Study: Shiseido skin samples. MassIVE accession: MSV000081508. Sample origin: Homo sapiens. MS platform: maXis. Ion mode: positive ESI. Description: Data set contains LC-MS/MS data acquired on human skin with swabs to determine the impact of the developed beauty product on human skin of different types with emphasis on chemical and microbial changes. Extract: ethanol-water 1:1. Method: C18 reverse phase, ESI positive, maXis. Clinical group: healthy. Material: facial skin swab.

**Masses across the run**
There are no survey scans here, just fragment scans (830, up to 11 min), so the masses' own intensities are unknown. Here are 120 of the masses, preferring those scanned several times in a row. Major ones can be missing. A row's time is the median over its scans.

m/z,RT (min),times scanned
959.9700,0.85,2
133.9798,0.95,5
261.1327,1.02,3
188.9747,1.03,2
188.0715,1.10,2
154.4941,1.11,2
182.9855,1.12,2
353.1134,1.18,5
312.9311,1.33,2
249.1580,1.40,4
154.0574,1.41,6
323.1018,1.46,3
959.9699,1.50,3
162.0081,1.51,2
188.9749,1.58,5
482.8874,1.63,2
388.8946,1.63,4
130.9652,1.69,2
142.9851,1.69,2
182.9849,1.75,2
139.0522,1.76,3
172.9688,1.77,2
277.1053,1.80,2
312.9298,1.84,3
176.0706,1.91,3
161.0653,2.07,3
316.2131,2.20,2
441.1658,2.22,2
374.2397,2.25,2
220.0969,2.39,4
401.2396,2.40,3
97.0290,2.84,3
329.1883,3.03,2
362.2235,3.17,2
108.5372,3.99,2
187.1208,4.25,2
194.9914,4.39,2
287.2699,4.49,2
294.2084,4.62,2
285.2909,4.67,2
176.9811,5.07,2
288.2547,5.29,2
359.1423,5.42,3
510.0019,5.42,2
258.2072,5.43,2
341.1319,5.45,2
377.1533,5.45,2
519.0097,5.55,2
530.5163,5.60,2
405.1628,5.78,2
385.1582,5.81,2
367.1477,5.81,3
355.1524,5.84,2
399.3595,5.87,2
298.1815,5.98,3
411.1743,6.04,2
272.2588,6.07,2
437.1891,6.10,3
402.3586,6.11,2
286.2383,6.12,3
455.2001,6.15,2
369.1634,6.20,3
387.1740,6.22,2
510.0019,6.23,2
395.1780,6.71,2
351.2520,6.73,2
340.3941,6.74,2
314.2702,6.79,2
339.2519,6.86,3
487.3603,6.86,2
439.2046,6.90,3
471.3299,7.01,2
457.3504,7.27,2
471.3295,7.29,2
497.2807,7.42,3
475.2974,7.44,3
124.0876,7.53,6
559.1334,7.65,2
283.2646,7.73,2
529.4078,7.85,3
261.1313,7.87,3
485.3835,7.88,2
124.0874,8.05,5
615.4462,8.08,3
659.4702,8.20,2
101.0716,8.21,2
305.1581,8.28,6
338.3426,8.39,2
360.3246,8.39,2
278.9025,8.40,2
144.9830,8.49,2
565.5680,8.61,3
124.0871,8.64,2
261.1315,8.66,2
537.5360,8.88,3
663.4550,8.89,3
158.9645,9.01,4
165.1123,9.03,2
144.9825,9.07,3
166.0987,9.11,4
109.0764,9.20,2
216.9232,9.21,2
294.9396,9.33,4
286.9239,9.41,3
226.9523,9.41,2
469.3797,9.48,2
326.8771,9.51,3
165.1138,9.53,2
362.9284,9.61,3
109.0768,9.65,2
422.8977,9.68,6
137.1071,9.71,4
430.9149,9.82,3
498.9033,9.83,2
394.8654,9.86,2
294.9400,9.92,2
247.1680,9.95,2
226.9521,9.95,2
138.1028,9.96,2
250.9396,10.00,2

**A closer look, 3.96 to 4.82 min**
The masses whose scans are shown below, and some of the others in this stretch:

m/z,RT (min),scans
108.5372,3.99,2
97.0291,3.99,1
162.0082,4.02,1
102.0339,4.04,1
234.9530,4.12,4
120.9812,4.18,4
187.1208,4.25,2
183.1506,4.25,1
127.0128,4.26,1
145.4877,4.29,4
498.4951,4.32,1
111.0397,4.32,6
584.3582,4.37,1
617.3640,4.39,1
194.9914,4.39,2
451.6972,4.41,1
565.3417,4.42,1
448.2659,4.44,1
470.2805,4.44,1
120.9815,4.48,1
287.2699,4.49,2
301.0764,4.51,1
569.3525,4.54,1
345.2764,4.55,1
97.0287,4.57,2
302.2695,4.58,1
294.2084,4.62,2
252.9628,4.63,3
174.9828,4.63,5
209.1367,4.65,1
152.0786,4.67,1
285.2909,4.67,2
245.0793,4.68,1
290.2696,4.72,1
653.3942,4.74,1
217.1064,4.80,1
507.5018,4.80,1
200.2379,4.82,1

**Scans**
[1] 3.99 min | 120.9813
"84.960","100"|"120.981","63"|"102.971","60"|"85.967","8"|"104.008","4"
Likely inorganic or metal-containing ion. A better scan would help confirm this. (p = 0.77)

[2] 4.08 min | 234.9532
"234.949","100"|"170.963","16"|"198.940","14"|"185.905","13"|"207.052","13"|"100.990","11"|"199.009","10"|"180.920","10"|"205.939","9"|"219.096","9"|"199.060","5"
Likely inorganic or metal-containing ion. A better scan would help confirm this. (p = 0.59)

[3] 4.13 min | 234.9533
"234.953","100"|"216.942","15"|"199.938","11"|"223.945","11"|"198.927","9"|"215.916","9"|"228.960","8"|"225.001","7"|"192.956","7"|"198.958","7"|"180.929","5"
Likely inorganic or metal-containing ion. A better scan would help confirm this. (p = 0.78)

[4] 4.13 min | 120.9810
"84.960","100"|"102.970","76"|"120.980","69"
Likely inorganic or metal-containing ion. A better scan would help confirm this. (p = 0.73)

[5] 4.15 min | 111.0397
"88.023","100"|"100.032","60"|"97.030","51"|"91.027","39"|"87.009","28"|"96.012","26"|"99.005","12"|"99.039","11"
No formula scored well. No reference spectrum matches.

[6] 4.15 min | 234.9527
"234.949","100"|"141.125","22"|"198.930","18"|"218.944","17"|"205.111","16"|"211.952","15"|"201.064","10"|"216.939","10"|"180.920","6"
Likely inorganic or metal-containing ion. A better scan would help confirm this. (p = 0.78)

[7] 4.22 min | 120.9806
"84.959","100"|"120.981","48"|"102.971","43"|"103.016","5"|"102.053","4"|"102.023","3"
Likely calcium adduct ion: CaCH5O4+. A better scan would help confirm this. (p = 0.78)

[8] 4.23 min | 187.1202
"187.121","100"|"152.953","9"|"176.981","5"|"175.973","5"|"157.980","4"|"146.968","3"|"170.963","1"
Best ion formula, uncertain: C10H16N2Na+. This ion alone may not settle the call.

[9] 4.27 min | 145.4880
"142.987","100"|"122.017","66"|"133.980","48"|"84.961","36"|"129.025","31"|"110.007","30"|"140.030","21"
Likely inorganic or metal-containing ion. A better scan would help confirm this. (p = 0.76)

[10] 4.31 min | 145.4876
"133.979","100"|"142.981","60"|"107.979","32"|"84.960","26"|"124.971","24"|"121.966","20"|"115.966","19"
Likely inorganic or metal-containing ion. (p = 0.80)

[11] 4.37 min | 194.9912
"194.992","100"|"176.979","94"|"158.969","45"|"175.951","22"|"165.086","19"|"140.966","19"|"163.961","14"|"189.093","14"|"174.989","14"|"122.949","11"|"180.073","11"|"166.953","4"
Best ion formula, uncertain: C6H4NaO6+. A better scan would help confirm this. (p = 0.73)

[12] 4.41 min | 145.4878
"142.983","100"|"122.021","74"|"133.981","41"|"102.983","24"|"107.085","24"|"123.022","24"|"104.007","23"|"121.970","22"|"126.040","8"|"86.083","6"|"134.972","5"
Likely inorganic or metal-containing ion. A better scan would help confirm this. (p = 0.65)

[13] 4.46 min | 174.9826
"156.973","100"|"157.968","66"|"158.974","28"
Likely inorganic or metal-containing ion. A better scan would help confirm this. (p = 0.73)

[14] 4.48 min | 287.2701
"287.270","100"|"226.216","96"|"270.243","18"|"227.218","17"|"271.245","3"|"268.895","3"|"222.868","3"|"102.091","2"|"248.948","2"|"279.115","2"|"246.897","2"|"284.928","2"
Ion C16H35N2O2+, likely [M+H]+ of C16H34N2O2; structure open. A better scan would help confirm this. (p = 0.92).
Peak formulas, by exact mass: 287.270 C16H35N2O2+ precursor | 270.243 C16H32NO2+ loss of NH3 | 226.216 C14H28NO+ loss of C2H7NO
Structure candidates for C16H34N2O2 [M+H]+, most likely first: N-[2-(2-hydroxyethylamino)ethyl]dodecanamide, CCCCCCCCCCCC(=O)NCCNCCO (35%) | not listed (65%)

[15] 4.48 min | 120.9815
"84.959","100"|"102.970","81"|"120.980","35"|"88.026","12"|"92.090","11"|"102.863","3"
Likely inorganic or metal-containing ion. A better scan would help confirm this. (p = 0.76)

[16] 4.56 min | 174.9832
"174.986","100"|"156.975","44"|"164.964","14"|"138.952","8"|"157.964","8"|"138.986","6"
Likely inorganic or metal-containing ion. A better scan would help confirm this. (p = 0.77)

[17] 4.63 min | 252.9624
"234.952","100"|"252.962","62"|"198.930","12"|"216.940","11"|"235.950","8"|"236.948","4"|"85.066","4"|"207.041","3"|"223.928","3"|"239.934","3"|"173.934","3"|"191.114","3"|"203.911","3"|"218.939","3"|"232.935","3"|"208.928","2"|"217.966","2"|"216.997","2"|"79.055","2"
Likely inorganic or metal-containing ion. (p = 0.80)

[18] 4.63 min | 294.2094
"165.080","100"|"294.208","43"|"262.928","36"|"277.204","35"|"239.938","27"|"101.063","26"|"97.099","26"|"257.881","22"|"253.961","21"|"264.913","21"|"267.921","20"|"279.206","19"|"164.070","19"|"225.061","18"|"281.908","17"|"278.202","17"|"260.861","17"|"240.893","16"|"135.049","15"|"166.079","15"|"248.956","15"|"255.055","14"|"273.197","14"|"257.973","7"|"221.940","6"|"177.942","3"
Best ion formula, uncertain: C17H28NO3+. A better scan would help confirm this. Much of the strong signal is not assigned to this ion.

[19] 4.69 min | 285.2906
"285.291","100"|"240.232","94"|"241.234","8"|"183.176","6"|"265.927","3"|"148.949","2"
Likely N-[3-(Dimethylamino)propyl]dodecanamide, CCCCCCCCCCCC(=O)NCCCN(C)C or a close isomer (C17H36N2O, [M+H]+). (p = 0.88). Class: Fatty Acyls.
Peak formulas, by exact mass: 285.291 C17H37N2O+ precursor | 240.232 C15H30NO+ loss of C2H7N | 183.176 C12H23O+

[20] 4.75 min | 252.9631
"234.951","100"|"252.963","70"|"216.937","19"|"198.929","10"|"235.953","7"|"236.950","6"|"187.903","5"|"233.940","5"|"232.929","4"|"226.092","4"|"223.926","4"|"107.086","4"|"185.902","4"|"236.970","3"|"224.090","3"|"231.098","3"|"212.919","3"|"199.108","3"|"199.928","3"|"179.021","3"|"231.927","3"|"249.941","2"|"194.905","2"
Likely inorganic or metal-containing ion. (p = 0.80)

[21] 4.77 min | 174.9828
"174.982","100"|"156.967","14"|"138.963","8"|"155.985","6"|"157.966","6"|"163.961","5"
Likely inorganic or metal-containing ion. A better scan would help confirm this. (p = 0.78)

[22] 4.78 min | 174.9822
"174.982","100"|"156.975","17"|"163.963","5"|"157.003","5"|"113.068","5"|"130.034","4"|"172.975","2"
Likely inorganic or metal-containing ion. A better scan would help confirm this. (p = 0.78)

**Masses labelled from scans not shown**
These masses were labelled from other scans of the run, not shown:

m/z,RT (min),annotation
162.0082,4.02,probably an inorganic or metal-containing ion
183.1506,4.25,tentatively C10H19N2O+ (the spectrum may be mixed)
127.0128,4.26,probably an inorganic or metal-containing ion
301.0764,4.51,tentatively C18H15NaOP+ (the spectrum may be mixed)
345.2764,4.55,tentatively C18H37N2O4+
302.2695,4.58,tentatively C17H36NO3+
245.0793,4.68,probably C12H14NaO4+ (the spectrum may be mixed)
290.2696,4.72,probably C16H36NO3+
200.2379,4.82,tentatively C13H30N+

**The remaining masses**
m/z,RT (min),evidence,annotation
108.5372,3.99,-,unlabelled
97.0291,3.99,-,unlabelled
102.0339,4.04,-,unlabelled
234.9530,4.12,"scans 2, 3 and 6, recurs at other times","probably an inorganic or metal-containing ion (perhaps background, or a peak's tail)"
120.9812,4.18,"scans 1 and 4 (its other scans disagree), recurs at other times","probably an inorganic or metal-containing ion (perhaps background, or a peak's tail)"
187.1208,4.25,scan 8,tentatively C10H16N2Na+
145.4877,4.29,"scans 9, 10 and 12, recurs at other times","probably an inorganic or metal-containing ion (perhaps background, or a peak's tail)"
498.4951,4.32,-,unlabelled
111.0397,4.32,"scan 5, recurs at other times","unlabelled (perhaps background, or a peak's tail)"
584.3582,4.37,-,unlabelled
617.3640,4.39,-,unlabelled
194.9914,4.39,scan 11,tentatively C6H4NaO6+
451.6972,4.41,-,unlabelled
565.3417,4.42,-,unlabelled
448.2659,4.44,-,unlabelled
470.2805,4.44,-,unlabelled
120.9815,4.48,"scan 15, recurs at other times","probably an inorganic or metal-containing ion (perhaps background, or a peak's tail)"
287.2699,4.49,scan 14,probably C16H34N2O2 [M+H]+
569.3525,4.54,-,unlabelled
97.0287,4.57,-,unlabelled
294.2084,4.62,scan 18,tentatively C17H28NO3+ (the spectrum may be mixed)
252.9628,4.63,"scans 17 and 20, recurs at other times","probably an inorganic or metal-containing ion (perhaps background, or a peak's tail)"
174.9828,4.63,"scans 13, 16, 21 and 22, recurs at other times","probably an inorganic or metal-containing ion (perhaps background, or a peak's tail)"
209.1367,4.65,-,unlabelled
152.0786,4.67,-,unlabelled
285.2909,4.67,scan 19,"likely N-[3-(Dimethylamino)propyl]dodecanamide or an isomer, C17H36N2O [M+H]+, usually a lab contaminant"
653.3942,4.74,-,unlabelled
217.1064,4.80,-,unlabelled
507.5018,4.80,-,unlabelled